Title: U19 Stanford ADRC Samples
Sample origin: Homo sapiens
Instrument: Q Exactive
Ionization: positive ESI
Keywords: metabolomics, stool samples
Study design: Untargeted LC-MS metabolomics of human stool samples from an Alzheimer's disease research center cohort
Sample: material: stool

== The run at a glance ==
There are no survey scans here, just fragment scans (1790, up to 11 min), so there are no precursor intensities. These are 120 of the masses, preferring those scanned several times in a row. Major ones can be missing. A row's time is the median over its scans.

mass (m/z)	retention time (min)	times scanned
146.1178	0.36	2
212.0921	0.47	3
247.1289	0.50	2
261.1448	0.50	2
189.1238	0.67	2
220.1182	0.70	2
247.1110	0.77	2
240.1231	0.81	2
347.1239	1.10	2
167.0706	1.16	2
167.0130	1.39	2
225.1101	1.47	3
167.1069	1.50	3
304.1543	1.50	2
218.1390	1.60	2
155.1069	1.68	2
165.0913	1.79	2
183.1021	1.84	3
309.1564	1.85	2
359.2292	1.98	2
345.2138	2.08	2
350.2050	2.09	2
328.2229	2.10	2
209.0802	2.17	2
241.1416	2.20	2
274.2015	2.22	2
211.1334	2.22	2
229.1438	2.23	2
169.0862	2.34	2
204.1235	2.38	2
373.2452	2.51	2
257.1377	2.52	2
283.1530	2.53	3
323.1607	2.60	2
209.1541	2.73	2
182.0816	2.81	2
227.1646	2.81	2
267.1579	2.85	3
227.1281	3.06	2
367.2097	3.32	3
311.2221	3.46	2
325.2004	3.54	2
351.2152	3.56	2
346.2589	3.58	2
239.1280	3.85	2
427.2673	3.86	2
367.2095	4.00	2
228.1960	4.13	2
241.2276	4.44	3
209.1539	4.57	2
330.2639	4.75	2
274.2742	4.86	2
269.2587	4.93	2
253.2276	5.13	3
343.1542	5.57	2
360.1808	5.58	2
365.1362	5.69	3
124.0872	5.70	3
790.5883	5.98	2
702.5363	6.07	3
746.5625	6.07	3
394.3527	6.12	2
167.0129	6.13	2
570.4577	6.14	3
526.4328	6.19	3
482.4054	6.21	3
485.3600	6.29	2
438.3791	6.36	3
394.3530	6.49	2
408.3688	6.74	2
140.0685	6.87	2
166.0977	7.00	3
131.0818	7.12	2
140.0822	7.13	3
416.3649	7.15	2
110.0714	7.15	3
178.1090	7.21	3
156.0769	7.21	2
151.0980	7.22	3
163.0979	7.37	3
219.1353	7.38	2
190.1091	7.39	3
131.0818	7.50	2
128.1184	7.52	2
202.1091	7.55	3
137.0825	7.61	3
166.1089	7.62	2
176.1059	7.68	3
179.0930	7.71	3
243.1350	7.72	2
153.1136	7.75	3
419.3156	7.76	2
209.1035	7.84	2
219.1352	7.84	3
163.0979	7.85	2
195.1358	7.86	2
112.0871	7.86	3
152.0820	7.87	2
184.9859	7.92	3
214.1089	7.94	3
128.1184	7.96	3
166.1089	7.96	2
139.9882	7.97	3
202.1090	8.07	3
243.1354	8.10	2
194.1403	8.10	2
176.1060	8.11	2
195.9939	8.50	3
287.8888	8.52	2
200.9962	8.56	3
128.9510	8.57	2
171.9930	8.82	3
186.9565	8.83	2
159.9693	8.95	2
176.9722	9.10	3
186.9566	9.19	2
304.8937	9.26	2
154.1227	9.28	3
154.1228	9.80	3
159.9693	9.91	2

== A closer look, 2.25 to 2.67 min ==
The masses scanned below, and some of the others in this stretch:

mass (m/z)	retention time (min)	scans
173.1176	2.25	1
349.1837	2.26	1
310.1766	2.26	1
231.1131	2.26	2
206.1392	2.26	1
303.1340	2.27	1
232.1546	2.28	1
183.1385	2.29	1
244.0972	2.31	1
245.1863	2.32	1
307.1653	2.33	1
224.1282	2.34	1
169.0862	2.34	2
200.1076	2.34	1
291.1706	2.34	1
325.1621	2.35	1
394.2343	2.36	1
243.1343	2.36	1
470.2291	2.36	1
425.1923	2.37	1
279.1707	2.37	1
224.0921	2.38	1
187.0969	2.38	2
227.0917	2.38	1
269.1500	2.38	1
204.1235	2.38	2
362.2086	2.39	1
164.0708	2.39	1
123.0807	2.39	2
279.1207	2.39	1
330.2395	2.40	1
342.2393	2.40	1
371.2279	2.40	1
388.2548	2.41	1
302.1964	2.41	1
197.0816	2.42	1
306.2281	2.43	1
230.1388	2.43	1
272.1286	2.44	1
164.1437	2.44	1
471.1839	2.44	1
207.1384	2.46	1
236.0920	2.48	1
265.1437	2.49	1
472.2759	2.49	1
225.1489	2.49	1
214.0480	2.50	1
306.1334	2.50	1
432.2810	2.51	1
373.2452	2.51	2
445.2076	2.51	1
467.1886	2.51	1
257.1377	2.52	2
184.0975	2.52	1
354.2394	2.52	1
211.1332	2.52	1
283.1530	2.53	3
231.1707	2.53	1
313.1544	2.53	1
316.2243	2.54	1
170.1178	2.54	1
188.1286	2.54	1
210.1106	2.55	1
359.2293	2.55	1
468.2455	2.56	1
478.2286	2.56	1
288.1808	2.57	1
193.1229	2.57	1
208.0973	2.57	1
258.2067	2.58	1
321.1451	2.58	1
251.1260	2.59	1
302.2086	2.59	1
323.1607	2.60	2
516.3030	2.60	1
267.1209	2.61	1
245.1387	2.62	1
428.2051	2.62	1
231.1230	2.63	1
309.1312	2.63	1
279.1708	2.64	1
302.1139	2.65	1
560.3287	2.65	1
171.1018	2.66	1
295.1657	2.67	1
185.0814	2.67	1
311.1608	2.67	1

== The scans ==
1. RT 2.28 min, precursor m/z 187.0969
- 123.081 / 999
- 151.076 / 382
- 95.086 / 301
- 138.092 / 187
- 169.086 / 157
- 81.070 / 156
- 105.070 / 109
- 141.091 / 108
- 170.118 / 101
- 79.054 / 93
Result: Composition C9H15O4+; not identified further. (p = 0.99).
Peaks:
  79.054: C6H7+ (C3H8O4 lost)
  81.070: C6H9+ (C3H6O4 lost)
  95.086: C7H11+ (C2H4O4 lost)
  105.070: C8H9+
  123.081: C8H11O+ (CH2O2 + H2O lost)
  141.091: C8H13O2+ (CH2O2 lost)
  151.076: C9H11O2+ (2 H2O lost)
  169.086: C9H13O3+ (H2O lost)

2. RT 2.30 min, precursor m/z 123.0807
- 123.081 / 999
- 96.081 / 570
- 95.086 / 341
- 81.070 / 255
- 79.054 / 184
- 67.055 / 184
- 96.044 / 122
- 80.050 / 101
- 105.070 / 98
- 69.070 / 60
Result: Likely formula C8H10O ([M+H]+, ion C8H11O+). (p = 0.82).
Peaks:
  67.055: C5H7+ (C3H4O lost)
  69.070: C5H9+ (C3H2O lost)
  79.054: C6H7+ (C2H4O lost)
  81.070: C6H9+ (C2H2O lost)
  95.086: C7H11+ (CO lost)
  105.070: C8H9+ (H2O lost)
  123.081: precursor

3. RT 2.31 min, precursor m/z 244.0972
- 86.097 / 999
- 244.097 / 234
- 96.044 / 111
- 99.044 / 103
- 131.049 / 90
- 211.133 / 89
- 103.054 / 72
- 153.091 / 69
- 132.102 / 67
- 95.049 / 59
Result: Best ion formula, uncertain: C14H14NO3+.

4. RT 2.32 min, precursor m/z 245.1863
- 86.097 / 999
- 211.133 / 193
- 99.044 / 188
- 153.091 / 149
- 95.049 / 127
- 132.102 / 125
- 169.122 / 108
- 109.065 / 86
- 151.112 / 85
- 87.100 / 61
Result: Likely formula C12H24N2O3 ([M+H]+, ion C12H25N2O3+). A better scan would help confirm this. (p = 0.80).
Peaks:
  86.097: C5H12N+ (C7H13NO3 lost)
  95.049: C6H7O+
  99.044: C5H7O2+ (C7H18N2O lost)
  109.065: C7H9O+
  132.102: C6H14NO2+ (C6H11NO lost)
  151.112: C10H15O+
  153.091: C9H13O2+
  169.122: C10H17O2+ (C2H8N2O lost)
Structure candidates for C12H24N2O3 [M+H]+, most likely first:
  Leucylleucine, CC(C)CC(N)C(=O)NC(CC(C)C)C(=O)O, p=0.20
  H-Leu-Ile-OH, CCC(C)C(NC(=O)C(N)CC(C)C)C(=O)O, p=0.09
  H-Ile-Leu-OH, CCC(C)C(N)C(=O)NC(CC(C)C)C(=O)O, p=0.04
  not listed, p=0.67

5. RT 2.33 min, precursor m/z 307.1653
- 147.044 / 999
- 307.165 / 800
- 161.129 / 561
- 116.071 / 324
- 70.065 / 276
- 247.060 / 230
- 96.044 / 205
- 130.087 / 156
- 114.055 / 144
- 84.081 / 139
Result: Likely formula C16H22N2O4 ([M+H]+, ion C16H23N2O4+). (p = 0.95).
Peaks:
  70.065: C4H8N+
  84.081: C5H10N+
  96.044: C5H6NO+
  114.055: C5H8NO2+ (C11H15NO2 lost)
  116.071: C5H10NO2+ (C11H13NO2 lost)
  130.087: C6H12NO2+ (C10H11NO2 lost)
  147.044: C9H7O2+ (C7H16N2O2 lost)
  161.129: C7H17N2O2+ (C9H6O2 lost)
  307.165: precursor

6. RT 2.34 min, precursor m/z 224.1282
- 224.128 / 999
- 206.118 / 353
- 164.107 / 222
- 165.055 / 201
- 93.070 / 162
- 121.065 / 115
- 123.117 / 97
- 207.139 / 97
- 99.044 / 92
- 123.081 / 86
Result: Composition C12H18NO3+; not identified further. (p = 0.99).
Peaks:
  93.070: C7H9+ (C5H9NO3 lost)
  99.044: C5H7O2+ (C7H11NO lost)
  121.065: C8H9O+ (C4H9NO2 lost)
  123.081: C8H11O+ (C4H7NO2 lost)
  123.117: C9H15+ (C3H3NO3 lost)
  164.107: C10H14NO+ (C2H4O2 lost)
  165.055: C9H9O3+ (C3H9N lost)
  206.118: C12H16NO2+ (H2O lost)
  224.128: precursor

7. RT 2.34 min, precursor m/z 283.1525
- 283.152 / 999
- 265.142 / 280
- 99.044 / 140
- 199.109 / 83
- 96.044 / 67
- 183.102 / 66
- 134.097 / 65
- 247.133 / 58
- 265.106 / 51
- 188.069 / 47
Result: Precursor loses H2O to 265.142. By mass alone: 134.097 C9H12N+, 99.044 C5H7O2+, 96.044 C5H6NO+. No confident formula. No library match.

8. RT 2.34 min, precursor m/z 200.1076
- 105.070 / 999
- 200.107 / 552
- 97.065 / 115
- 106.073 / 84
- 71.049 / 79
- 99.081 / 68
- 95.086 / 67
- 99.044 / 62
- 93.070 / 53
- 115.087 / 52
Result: Best ion formula, uncertain: C13H14NO+. The call may need more than this one scan. (p = 0.82).
Peaks:
  71.049: C4H7O+ (C9H7N lost)
  93.070: C7H9+ (C6H5NO lost)
  95.086: C7H11+ (C6H3NO lost)
  97.065: C6H9O+ (C7H5N lost)
  105.070: C8H9+ (C5H5NO lost)
  200.107: precursor
Structure candidates for C13H14NO [M]+, most likely first:
  1-(2-phenylethyl)pyridin-1-ium-3-ol, Oc1ccc[n+](CCc2ccccc2)c1, p=0.11
  1-[(3-methylphenyl)methyl]pyridin-1-ium-3-ol, Cc1cccc(C[n+]2cccc(O)c2)c1, p=0.10
  1-[(2-methylphenyl)methyl]pyridin-1-ium-3-ol, Cc1ccccc1C[n+]1cccc(O)c1, p=0.03
  not listed, p=0.76

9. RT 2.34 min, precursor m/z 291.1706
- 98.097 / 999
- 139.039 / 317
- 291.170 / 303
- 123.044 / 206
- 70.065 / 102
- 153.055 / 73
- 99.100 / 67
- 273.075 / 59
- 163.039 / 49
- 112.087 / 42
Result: Composition C16H23N2O3+; not identified further. (p = 0.99).
Peaks:
  70.065: C4H8N+
  98.097: C6H12N+ (C10H11NO3 lost)
  123.044: C7H7O2+ (C9H16N2O lost)
  139.039: C7H7O3+ (C9H16N2 lost)
  153.055: C8H9O3+ (C8H14N2 lost)
  163.039: C9H7O3+ (C7H16N2 lost)
  291.170: precursor

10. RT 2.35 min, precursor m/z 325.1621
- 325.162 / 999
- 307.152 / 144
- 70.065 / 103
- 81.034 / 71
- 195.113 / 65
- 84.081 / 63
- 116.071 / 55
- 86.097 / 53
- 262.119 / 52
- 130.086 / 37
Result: Best ion formula, uncertain: C13H21N6O4+. A better scan would help confirm this. (p = 0.80).
Peaks:
  70.065: C4H8N+
  81.034: C5H5O+
  84.081: C5H10N+
  86.097: C5H12N+
  116.071: C5H10NO2+
  130.086: C6H12NO2+ (C7H9N5O2 lost)
  195.113: C10H15N2O2+ (C3H6N4O2 lost)
  307.152: C13H19N6O3+ (H2O lost)
  325.162: precursor

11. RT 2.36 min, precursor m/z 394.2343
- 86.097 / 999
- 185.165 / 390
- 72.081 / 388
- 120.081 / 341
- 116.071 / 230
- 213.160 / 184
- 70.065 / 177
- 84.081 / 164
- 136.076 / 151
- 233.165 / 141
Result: Likely formula C20H31N3O5 ([M+H]+, ion C20H32N3O5+). (p = 0.95). Likely class: Polypeptides.
Peaks:
  70.065: C4H8N+
  72.081: C4H10N+
  84.081: C5H10N+
  86.097: C5H12N+
  116.071: C5H10NO2+
  120.081: C8H10N+
  136.076: C8H10NO+
  185.165: C10H21N2O+
  213.160: C11H21N2O2+ (C9H11NO3 lost)
  233.165: C14H21N2O+ (C6H11NO4 lost)
Structure candidates for C20H31N3O5 [M+H]+, most likely first:
  Ile-Val-Tyr, CCC(C)C(N)C(=O)NC(C(=O)NC(Cc1ccc(O)cc1)C(=O)O)C(C)C, p=0.06
  Val-Ile-Tyr, CCC(C)C(NC(=O)C(N)C(C)C)C(=O)NC(Cc1ccc(O)cc1)C(=O)O, p=0.05
  not listed, p=0.89

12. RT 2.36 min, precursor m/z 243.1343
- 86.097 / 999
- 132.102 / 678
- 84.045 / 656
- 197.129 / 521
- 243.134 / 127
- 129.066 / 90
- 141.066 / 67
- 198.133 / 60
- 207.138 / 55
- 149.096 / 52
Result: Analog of Pyroglutamylvaline (CC(C)C(NC(=O)C1CCC(=O)N1)C(=O)O); mass difference +14.0157, +CH2. That gives C11H18N2O4 ([M+H]+). Likely change: one more CH2 (methylated form or homolog). The formula is firmer than the structure.
Peaks:
  84.045: C4H6NO+ (C7H13NO3 lost)
  86.097: C5H12N+ (C6H7NO4 lost)
  129.066: C5H9N2O2+ (C6H10O2 lost)
  132.102: C6H14NO2+ (C5H5NO2 lost)
  197.129: C10H17N2O2+ (CH2O2 lost)
  243.134: precursor

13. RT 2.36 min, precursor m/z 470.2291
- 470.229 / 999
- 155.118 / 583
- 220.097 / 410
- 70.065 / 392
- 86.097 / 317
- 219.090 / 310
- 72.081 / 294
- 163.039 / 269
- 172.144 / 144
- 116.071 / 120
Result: Candidate ion formulas, none certain: C25H32N3O6+, score 0.56. If right, neutral C25H31N3O6, [M+H]+. Under C25H32N3O6+: fragments: 220.097 C12H14NO3+, 172.144 C8H18N3O+, 163.039 C9H7O3+, 155.118 C8H15N2O+, 116.071 C5H10NO2+, 86.097 C5H12N+, 72.081 C4H10N+, 70.065 C4H8N+. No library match.

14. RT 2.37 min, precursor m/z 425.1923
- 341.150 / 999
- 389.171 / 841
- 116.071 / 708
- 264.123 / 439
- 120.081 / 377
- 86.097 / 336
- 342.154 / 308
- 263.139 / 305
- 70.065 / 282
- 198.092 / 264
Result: Likely formula C20H28N2O8 ([M+H]+, ion C20H29N2O8+). (p = 0.93). Likely class: Carboxylic acids and derivatives.
Peaks:
  70.065: C4H8N+
  86.097: C5H12N+
  116.071: C5H10NO2+
  120.081: C8H10N+
  198.092: C13H12NO+
  263.139: C14H19N2O3+ (C6H10O5 lost)
  264.123: C14H18NO4+ (C6H11NO4 lost)
  341.150: C19H21N2O4+
  389.171: C20H25N2O6+ (2 H2O lost)
Structure candidates for C20H28N2O8 [M+H]+, most likely first:
  O=C(CNC(Cc1ccccc1)C(=O)N1CCCC1C(=O)O)C(O)C(O)C(O)CO (in silico), p=0.13
  O=C(O)C1CCCN1C(=O)C(Cc1ccccc1)NCC1(O)OC(CO)C(O)C1O (in silico), p=0.04
  not listed, p=0.83

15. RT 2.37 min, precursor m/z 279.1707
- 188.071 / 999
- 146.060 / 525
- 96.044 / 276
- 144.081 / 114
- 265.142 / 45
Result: Composition C15H23N2O3+; not identified further. A better scan would help confirm this. Much of the strong signal is not assigned to this ion.

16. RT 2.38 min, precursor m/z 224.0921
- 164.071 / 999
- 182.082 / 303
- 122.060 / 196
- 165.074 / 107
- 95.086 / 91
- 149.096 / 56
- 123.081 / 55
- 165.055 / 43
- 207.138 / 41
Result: Composition C11H14NO4+; not identified further. (p = 1.00). Likely class: Phenylpropanoic acids.
Peaks:
  95.086: C7H11+ (C4H3NO4 lost)
  122.060: C7H8NO+ (C4H6O3 lost)
  123.081: C8H11O+ (C3H3NO3 lost)
  149.096: C10H13O+ (CHNO3 lost)
  164.071: C9H10NO2+ (C2H4O2 lost)
  165.055: C9H9O3+ (C2H5NO lost)
  182.082: C9H12NO3+ (C2H2O lost)

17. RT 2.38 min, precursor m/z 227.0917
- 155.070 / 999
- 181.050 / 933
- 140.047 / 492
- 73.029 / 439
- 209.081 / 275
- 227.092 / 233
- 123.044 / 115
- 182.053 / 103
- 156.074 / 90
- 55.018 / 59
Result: [M+H]+ of C11H14O5, probably COc1cc(C(=O)CCO)cc(OC)c1O. (p = 0.73).
Peaks:
  55.018: C3H3O+ (C8H12O4 lost)
  73.029: C3H5O2+ (C8H10O3 lost)
  123.044: C7H7O2+ (C4H8O3 lost)
  140.047: C7H8O3+•
  155.070: C8H11O3+ (*c1cc(OC)c(O)c(OC)c1)
  181.050: C9H9O4+ (C2H6O lost)
  209.081: C11H13O4+ (H2O lost)
  227.092: precursor
Structure candidates for C11H14O5 [M+H]+, most likely first:
  COc1cc(C(=O)CCO)cc(OC)c1O, p=0.73
  not listed, p=0.27

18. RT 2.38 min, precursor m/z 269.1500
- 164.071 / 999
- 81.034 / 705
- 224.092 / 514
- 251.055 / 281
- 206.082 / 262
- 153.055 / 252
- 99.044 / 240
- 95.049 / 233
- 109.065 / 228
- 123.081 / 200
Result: Best ion formula, uncertain: C13H21N2O4+. (p = 0.59).
Peaks:
  81.034: C5H5O+ (C8H16N2O3 lost)
  95.049: C6H7O+ (C7H14N2O3 lost)
  99.044: C5H7O2+ (C8H14N2O2 lost)
  109.065: C7H9O+ (C6H12N2O3 lost)
  123.081: C8H11O+ (C5H10N2O3 lost)
  153.055: C8H9O3+ (C5H12N2O lost)
  164.071: C9H10NO2+ (C4H11NO2 lost)
  206.082: C11H12NO3+
  224.092: C11H14NO4+ (C2H7N lost)

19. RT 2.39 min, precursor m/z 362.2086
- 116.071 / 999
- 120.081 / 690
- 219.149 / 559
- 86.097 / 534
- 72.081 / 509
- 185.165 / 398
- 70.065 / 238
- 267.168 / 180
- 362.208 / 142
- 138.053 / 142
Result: [M+H]+ of C19H27N3O4; a weak lead is Val-Phe-Pro, CC(C)C(N)C(=O)NC(Cc1ccccc1)C(=O)N1CCCC1C(=O)O or something close to it. (p = 0.51). Likely class: Carboxylic acids and derivatives.
Peaks:
  70.065: C4H8N+
  72.081: C4H10N+
  86.097: C5H12N+
  116.071: C5H10NO2+
  120.081: C8H10N+
  185.165: C10H21N2O+ (C9H7NO3 lost)
  219.149: C13H19N2O+ (C6H9NO3 lost)
  362.208: precursor
Structure candidates for C19H27N3O4 [M+H]+, most likely first:
  Val-Phe-Pro, CC(C)C(N)C(=O)NC(Cc1ccccc1)C(=O)N1CCCC1C(=O)O, p=0.43
  not listed, p=0.57

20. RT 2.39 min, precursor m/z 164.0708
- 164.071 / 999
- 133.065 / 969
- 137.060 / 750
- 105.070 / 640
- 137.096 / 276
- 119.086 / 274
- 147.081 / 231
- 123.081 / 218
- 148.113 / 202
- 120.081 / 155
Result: Composition C9H10NO2+; not identified further. Possibly formed in the source.

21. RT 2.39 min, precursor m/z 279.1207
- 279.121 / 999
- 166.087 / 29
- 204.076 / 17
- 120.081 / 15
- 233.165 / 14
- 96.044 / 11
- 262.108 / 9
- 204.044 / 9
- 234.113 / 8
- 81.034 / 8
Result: By mass alone: 120.081 C8H10N+, 96.044 C5H6NO+, 81.034 C5H5O+. Commonly read as 120.081 (phenylalanine immonium), though other structures fit. No confident formula. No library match.

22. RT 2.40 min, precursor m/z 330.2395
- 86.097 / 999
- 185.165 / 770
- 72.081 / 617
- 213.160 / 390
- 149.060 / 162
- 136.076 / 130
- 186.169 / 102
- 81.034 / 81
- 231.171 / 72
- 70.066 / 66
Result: Likely formula C16H31N3O4 ([M+H]+, ion C16H32N3O4+). (p = 0.98).
Peaks:
  70.066: C4H8N+
  72.081: C4H10N+
  81.034: C5H5O+
  86.097: C5H12N+
  136.076: C8H10NO+
  149.060: C9H9O2+
  185.165: C10H21N2O+ (C6H11NO3 lost)
  213.160: C11H21N2O2+ (C5H11NO2 lost)
  231.171: C11H23N2O3+ (C5H9NO lost)
Structure candidates for C16H31N3O4 [M+H]+, most likely first:
  Leu-Val-Val, CC(C)CC(N)C(=O)NC(C(=O)NC(C(=O)O)C(C)C)C(C)C, p=0.11
  Ile-Val-Val, CCC(C)C(N)C(=O)NC(C(=O)NC(C(=O)O)C(C)C)C(C)C, p=0.05
  Val-Ile-Val, CCC(C)C(NC(=O)C(N)C(C)C)C(=O)NC(C(=O)O)C(C)C, p=0.05
  Val-Leu-Val, CC(C)CC(NC(=O)C(N)C(C)C)C(=O)NC(C(=O)O)C(C)C, p=0.03
  not listed, p=0.76

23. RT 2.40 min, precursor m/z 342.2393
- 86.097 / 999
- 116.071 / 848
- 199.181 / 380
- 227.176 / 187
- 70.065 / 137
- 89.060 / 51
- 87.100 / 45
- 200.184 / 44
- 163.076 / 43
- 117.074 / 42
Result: [M+H]+ of C17H31N3O4; a weak lead is Ile-Ile-Pro, CCC(C)C(N)C(=O)NC(C(=O)N1CCCC1C(=O)O)C(C)CC or something close to it. (p = 0.52). Likely class: Carboxylic acids and derivatives.
Peaks:
  70.065: C4H8N+
  86.097: C5H12N+
  116.071: C5H10NO2+
  163.076: C10H11O2+
  199.181: C11H23N2O+ (C6H9NO3 lost)
  227.176: C12H23N2O2+ (C5H9NO2 lost)
Structure candidates for C17H31N3O4 [M+H]+, most likely first:
  Ile-Ile-Pro, CCC(C)C(N)C(=O)NC(C(=O)N1CCCC1C(=O)O)C(C)CC, p=0.25
  Ile-Leu-Pro, CCC(C)C(N)C(=O)NC(CC(C)C)C(=O)N1CCCC1C(=O)O, p=0.08
  Leu-Ile-Pro, CCC(C)C(NC(=O)C(N)CC(C)C)C(=O)N1CCCC1C(=O)O, p=0.05
  Leu-Leu-Pro, CC(C)CC(N)C(=O)NC(CC(C)C)C(=O)N1CCCC1C(=O)O, p=0.05
  not listed, p=0.57

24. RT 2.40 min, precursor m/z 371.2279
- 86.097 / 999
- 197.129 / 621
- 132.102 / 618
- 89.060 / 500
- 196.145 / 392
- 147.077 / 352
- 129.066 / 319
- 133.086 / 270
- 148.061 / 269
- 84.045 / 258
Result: By mass alone: 148.061 C5H10NO4+, 147.077 C5H11N2O3+, 133.086 C6H13O3+, 132.102 C6H14NO2+, 129.066 C5H9N2O2+, 89.060 C4H9O2+, 86.097 C5H12N+, 84.045 C4H6NO+. Commonly read as 133.086 (polyethylene glycol unit), 89.060 (polyethylene glycol unit), 86.097 (leucine or isoleucine immonium), though other structures fit. No confident formula. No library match.

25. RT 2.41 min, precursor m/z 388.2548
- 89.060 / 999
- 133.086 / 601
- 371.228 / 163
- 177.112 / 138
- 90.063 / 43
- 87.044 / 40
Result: [M+NH4]+ of C16H34O9, probably Octaethylene glycol, OCCOCCOCCOCCOCCOCCOCCOCCO. (p = 0.89). Likely class: Organooxygen compounds.
Peaks:
  87.044: C4H7O2+
  89.060: C4H9O2+ (*CCOCCO)
  133.086: C6H13O3+ (*CCOCCOCCO)
  177.112: C8H17O4+ (*CCOCCOCCOCCO)
  371.228: C16H35O9+ (NH3 lost)
Structure candidates for C16H34O9 [M+NH4]+, most likely first:
  Octaethylene glycol, OCCOCCOCCOCCOCCOCCOCCOCCO, p=0.89
  not listed, p=0.11

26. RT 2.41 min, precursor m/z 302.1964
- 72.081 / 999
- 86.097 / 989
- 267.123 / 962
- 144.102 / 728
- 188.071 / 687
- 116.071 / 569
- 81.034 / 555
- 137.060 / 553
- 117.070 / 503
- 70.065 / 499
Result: Best ion formula, uncertain: C15H28NO5+. (p = 0.80).
Peaks:
  70.065: C4H8N+
  72.081: C4H10N+
  81.034: C5H5O+
  86.097: C5H12N+
  116.071: C5H10NO2+ (C10H18O3 lost)
  117.070: C9H9+
  137.060: C8H9O2+
  144.102: C7H14NO2+ (C8H14O3 lost)

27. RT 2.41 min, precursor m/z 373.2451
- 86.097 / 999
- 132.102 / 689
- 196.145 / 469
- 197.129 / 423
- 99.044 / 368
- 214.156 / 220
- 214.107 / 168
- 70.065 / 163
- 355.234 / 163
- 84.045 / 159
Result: Likely formula C17H32N4O5 ([M+H]+, ion C17H33N4O5+). (p = 0.96).
Peaks:
  70.065: C4H8N+
  84.045: C4H6NO+
  86.097: C5H12N+
  99.044: C5H7O2+
  132.102: C6H14NO2+
  196.145: C10H18N3O+ (C7H15NO4 lost)
  197.129: C10H17N2O2+ (C7H16N2O3 lost)
  214.107: C10H16NO4+ (C7H17N3O lost)
  214.156: C10H20N3O2+ (C7H13NO3 lost)
  355.234: C17H31N4O4+ (H2O lost)
Structure candidates for C17H32N4O5 [M+H]+, most likely first:
  Gln-Ile-Leu, CCC(C)C(NC(=O)C(N)CCC(N)=O)C(=O)NC(CC(C)C)C(=O)O, p=0.08
  Gln-Leu-Ile, CCC(C)C(NC(=O)C(CC(C)C)NC(=O)C(N)CCC(N)=O)C(=O)O, p=0.05
  Gln-Leu-Leu, CC(C)CC(NC(=O)C(CC(C)C)NC(=O)C(N)CCC(N)=O)C(=O)O, p=0.05
  not listed, p=0.82

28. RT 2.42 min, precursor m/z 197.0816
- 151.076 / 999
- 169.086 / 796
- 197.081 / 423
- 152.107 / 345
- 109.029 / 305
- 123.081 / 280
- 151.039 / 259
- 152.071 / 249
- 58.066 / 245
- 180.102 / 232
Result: [M+H]+ of C10H12O4, probably Cantharidin, CC12C(=O)OC(=O)C1(C)C1CCC2O1. (p = 0.77).
Peaks:
  109.029: C6H5O2+ (C4H8O2 lost)
  123.081: C8H11O+ (C2H2O3 lost)
  151.039: C8H7O3+ (C2H6O lost)
  151.076: C9H11O2+ (CH2O2 lost)
  169.086: C9H13O3+ (CO lost)
  197.081: precursor
Structure candidates for C10H12O4 [M+H]+, most likely first:
  Cantharidin, CC12C(=O)OC(=O)C1(C)C1CCC2O1, p=0.77
  not listed, p=0.23

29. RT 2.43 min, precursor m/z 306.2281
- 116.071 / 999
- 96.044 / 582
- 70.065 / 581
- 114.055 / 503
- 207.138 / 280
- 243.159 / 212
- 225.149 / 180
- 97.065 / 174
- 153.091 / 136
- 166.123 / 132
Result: Best ion formula, uncertain: C15H32NO5+. A better scan would help confirm this. (p = 0.79).
Peaks:
  97.065: C6H9O+
  153.091: C9H13O2+
  166.123: C10H16NO+
  207.138: C13H19O2+
  225.149: C13H21O3+
  243.159: C13H23O4+

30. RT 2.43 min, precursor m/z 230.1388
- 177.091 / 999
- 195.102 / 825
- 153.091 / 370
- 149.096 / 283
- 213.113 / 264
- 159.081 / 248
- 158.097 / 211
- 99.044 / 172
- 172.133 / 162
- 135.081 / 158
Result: Composition C11H20NO4+; not identified further. (p = 1.00).
Peaks:
  99.044: C5H7O2+ (C6H13NO2 lost)
  135.081: C9H11O+
  149.096: C10H13O+
  153.091: C9H13O2+ (C2H7NO2 lost)
  158.097: C11H12N+
  159.081: C11H11O+
  172.133: C9H18NO2+ (C2H2O2 lost)
  177.091: C11H13O2+ (2 H2O + NH3 lost)
  195.102: C11H15O3+ (H2O + NH3 lost)
  213.113: C11H17O4+ (NH3 lost)

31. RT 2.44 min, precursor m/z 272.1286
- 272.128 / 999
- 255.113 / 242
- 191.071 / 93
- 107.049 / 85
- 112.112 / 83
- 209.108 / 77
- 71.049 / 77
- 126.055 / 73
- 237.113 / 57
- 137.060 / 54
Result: Best ion formula, uncertain: C16H18NO3+. (p = 0.69).
Peaks:
  71.049: C4H7O+
  107.049: C7H7O+ (C9H11NO2 lost)
  126.055: C6H8NO2+ (C10H10O lost)
  137.060: C8H9O2+ (C8H9NO lost)
  191.071: C11H11O3+ (C5H7N lost)
  272.128: precursor

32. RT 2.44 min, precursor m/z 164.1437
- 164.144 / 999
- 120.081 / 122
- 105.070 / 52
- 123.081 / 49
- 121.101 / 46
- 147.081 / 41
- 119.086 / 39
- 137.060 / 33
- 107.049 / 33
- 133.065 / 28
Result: Likely formula C11H17N ([M+H]+, ion C11H18N+). (p = 0.84).
Peaks:
  105.070: C8H9+ (C3H9N lost)
  119.086: C9H11+ (C2H7N lost)
  120.081: C8H10N+ (C3H8 lost)
  121.101: C9H13+ (C2H5N lost)
  164.144: precursor

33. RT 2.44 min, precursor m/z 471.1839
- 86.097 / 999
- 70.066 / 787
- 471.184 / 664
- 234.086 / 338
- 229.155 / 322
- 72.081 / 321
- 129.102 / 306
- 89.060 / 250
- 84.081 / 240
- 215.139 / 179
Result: By mass alone: 129.102 C6H13N2O+, 89.060 C4H9O2+, 86.097 C5H12N+, 84.081 C5H10N+, 72.081 C4H10N+, 70.066 C4H8N+. Commonly read as 89.060 (polyethylene glycol unit), 86.097 (leucine or isoleucine immonium), 84.081 (lysine or pipecolate immonium), though other structures fit. Candidate ion formulas, none certain: C18H27N6O9+, score 0.10. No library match.

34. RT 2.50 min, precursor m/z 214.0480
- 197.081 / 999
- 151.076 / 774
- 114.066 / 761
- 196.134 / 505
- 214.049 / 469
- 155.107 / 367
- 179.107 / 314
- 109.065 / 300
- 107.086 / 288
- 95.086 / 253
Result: Composition C10H9NNaO3+; not identified further. This ion alone may not settle the call. Much of the strong signal is not assigned to this ion.

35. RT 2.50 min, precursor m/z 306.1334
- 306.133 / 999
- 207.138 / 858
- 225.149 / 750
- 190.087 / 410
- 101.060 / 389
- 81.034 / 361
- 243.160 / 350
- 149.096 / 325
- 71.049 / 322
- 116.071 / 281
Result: Best ion formula, uncertain: C16H20NO5+. (p = 0.63).
Peaks:
  71.049: C4H7O+
  81.034: C5H5O+
  101.060: C5H9O2+
  116.071: C5H10NO2+ (C11H10O3 lost)
  149.096: C10H13O+ (C6H7NO4 lost)
  190.087: C11H12NO2+ (C5H8O3 lost)
  207.138: C13H19O2+ (C3HNO3 lost)
  306.133: precursor

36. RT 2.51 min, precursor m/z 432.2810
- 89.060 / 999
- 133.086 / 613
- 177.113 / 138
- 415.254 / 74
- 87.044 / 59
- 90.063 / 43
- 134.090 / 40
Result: [M+NH4]+ of C18H38O10, probably Nonaethylene glycol, OCCOCCOCCOCCOCCOCCOCCOCCOCCO. (p = 0.88). Likely class: Organooxygen compounds.
Peaks:
  87.044: C4H7O2+
  89.060: C4H9O2+ (*CCOCCO)
  133.086: C6H13O3+ (*CCOCCOCCO)
  177.113: C8H17O4+ (*CCOCCOCCOCCO)
  415.254: C18H39O10+ (NH3 lost)
Structure candidates for C18H38O10 [M+NH4]+, most likely first:
  Nonaethylene glycol, OCCOCCOCCOCCOCCOCCOCCOCCOCCO, p=0.88
  not listed, p=0.12

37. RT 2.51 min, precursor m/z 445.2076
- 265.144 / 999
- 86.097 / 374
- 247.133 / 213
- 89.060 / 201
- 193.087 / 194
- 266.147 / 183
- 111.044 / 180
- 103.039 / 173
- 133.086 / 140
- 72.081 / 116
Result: Precursor loses C6H12O6 to 265.144. By mass alone: 133.086 C6H13O3+, 111.044 C6H7O2+, 103.039 C4H7O3+, 89.060 C4H9O2+, 86.097 C5H12N+, 72.081 C4H10N+. Commonly read as 89.060 (polyethylene glycol unit), 86.097 (leucine or isoleucine immonium), though other structures fit. No confident formula. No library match.

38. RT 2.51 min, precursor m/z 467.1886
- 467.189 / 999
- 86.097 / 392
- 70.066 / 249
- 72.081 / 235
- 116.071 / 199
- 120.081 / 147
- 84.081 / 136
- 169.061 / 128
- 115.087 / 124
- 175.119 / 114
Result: By mass alone: 169.061 C7H9N2O3+, 120.081 C8H10N+, 116.071 C5H10NO2+, 115.087 C5H11N2O+, 86.097 C5H12N+, 84.081 C5H10N+, 72.081 C4H10N+, 70.066 C4H8N+. Commonly read as 120.081 (phenylalanine immonium), 86.097 (leucine or isoleucine immonium), 84.081 (lysine or pipecolate immonium), though other structures fit. Candidate ion formulas, none certain: C18H31N2O12+, score 0.44. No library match.

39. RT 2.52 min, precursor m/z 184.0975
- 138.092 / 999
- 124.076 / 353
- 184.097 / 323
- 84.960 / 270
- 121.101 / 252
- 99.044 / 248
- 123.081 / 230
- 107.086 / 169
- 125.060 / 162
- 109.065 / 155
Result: Likely formula C9H13NO3 ([M+H]+, ion C9H14NO3+). (p = 0.84).
Peaks:
  99.044: C5H7O2+ (C4H7NO lost)
  107.086: C8H11+ (CH3NO3 lost)
  109.065: C7H9O+ (C2H5NO2 lost)
  123.081: C8H11O+ (CH3NO2 lost)
  124.076: C7H10NO+ (C2H4O2 lost)
  125.060: C7H9O2+ (C2H5NO lost)
  138.092: C8H12NO+ (CH2O2 lost)
  184.097: precursor

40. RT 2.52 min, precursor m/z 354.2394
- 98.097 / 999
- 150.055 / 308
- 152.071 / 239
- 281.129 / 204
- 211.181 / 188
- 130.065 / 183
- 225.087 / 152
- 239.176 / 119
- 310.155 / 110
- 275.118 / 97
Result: Likely formula C18H31N3O4 ([M+H]+, ion C18H32N3O4+). (p = 0.88).
Peaks:
  98.097: C6H12N+
  130.065: C9H8N+
  150.055: C8H8NO2+
  152.071: C8H10NO2+
  211.181: C12H23N2O+ (C6H9NO3 lost)
  225.087: C10H13N2O4+ (C8H19N lost)
  239.176: C13H23N2O2+ (C5H9NO2 lost)

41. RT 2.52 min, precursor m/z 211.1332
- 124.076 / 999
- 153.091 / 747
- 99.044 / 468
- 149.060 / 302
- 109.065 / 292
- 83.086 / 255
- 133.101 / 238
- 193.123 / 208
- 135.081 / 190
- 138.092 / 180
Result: Precursor loses H2O to 193.123. By mass alone: 138.092 C8H12NO+, 135.081 C9H11O+, 133.101 C10H13+, 109.065 C7H9O+, 99.044 C5H7O2+, 83.086 C6H11+. No confident formula. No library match.

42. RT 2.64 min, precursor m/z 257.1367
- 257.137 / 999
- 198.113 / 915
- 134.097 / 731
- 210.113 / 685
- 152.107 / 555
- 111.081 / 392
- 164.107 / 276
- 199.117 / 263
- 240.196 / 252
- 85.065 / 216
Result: Best ion formula, uncertain: C16H18NO2+. The selected precursor is its M+1 isotope peak.

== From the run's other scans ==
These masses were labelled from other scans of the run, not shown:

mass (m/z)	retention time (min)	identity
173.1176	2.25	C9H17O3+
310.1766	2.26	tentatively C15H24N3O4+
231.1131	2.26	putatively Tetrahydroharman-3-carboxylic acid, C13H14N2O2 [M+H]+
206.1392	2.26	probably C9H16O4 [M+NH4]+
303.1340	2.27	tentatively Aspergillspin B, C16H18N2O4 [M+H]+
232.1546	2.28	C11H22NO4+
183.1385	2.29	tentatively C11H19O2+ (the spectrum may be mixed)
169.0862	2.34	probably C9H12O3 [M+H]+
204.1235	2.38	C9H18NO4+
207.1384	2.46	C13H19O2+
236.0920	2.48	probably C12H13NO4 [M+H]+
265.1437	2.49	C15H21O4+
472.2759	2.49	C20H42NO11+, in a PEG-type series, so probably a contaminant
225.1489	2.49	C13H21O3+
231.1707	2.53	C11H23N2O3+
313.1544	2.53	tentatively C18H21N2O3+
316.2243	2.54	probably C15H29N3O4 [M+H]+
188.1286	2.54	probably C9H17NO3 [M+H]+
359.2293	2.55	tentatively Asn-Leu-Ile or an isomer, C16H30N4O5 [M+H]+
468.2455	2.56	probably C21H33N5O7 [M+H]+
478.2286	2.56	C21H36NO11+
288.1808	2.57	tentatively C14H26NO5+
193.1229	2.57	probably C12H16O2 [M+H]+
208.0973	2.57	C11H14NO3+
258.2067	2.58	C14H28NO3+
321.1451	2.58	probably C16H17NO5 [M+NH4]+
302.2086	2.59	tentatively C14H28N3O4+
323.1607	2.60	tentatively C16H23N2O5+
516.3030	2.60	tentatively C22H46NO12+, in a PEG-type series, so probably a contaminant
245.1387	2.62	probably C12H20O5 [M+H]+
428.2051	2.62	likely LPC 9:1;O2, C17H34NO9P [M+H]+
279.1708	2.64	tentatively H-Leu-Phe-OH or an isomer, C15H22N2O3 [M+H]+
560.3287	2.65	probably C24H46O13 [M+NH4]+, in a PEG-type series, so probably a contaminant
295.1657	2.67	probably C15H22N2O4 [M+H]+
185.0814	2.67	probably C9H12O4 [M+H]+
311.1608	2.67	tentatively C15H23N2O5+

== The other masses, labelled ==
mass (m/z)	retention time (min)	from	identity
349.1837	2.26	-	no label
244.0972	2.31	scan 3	tentatively C14H14NO3+
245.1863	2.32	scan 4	probably C12H24N2O3 [M+H]+
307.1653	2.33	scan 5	probably C16H22N2O4 [M+H]+
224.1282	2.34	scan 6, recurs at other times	C12H18NO3+ (perhaps background, or a peak's tail)
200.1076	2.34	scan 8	tentatively C13H14NO+
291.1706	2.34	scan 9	C16H23N2O3+
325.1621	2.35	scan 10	tentatively C13H21N6O4+
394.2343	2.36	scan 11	probably C20H31N3O5 [M+H]+
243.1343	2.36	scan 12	probably C11H18N2O4 [M+H]+
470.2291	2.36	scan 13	no label
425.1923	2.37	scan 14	probably C20H28N2O8 [M+H]+
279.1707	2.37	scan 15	probably C15H23N2O3+ (the spectrum may be mixed)
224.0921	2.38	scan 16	C11H14NO4+
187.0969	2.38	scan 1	C9H15O4+
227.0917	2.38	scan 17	likely COc1cc(C(=O)CCO)cc(OC)c1O, C11H14O5 [M+H]+
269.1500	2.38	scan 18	tentatively C13H21N2O4+
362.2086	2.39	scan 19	tentatively Val-Phe-Pro or an isomer, C19H27N3O4 [M+H]+
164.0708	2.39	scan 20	probably C9H10NO2+
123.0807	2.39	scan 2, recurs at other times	probably C8H10O [M+H]+ (perhaps background, or a peak's tail)
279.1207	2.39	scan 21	no label
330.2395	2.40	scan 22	probably C16H31N3O4 [M+H]+
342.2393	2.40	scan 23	tentatively Ile-Ile-Pro or an isomer, C17H31N3O4 [M+H]+
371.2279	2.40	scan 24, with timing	probably [M+H]+ of the molecule that gives 388.2548 (likely Octaethylene glycol), usually a lab contaminant
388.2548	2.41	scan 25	likely Octaethylene glycol, C16H34O9 [M+NH4]+, usually a lab contaminant
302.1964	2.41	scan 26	tentatively C15H28NO5+
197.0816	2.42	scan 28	likely Cantharidin, C10H12O4 [M+H]+
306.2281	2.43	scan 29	tentatively C15H32NO5+
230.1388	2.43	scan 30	C11H20NO4+
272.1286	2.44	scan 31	tentatively C16H18NO3+
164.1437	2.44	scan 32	probably C11H17N [M+H]+
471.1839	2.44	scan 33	no label
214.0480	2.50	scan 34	probably C10H9NNaO3+ (the spectrum may be mixed)
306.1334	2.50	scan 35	tentatively C16H20NO5+
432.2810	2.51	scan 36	likely Nonaethylene glycol, C18H38O10 [M+NH4]+, usually a lab contaminant
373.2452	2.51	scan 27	probably C17H32N4O5 [M+H]+
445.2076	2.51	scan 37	no label
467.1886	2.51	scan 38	no label
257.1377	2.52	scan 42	perhaps an isotope peak of C16H18NO2+
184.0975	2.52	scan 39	probably C9H13NO3 [M+H]+
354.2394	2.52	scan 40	probably C18H31N3O4 [M+H]+
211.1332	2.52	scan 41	no label
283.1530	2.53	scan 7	no label
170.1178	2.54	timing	probably [M+H-H2O]+ of the molecule that gives 188.1286 (C9H17NO3)
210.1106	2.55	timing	probably [M+Na]+ of the molecule that gives 188.1286 (C9H17NO3)
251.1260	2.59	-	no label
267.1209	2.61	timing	probably [M+Na]+ of the molecule that gives 245.1387 (C12H20O5)
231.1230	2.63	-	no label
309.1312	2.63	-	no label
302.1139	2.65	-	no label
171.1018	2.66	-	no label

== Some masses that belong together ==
- At 2.41 min, 2 masses probably come from one molecule, likely Octaethylene glycol (C16H34O9), usually a lab contaminant: 388.2548 [M+NH4]+ and 371.2279 [M+H]+.
- At 2.54 min, 3 masses probably come from one molecule, C9H17NO3: 188.1286 [M+H]+, 210.1106 [M+Na]+ and 170.1178 [M+H-H2O]+.
- At 2.62 min, 2 masses probably come from one molecule, C12H20O5: 245.1387 [M+H]+ and 267.1209 [M+Na]+.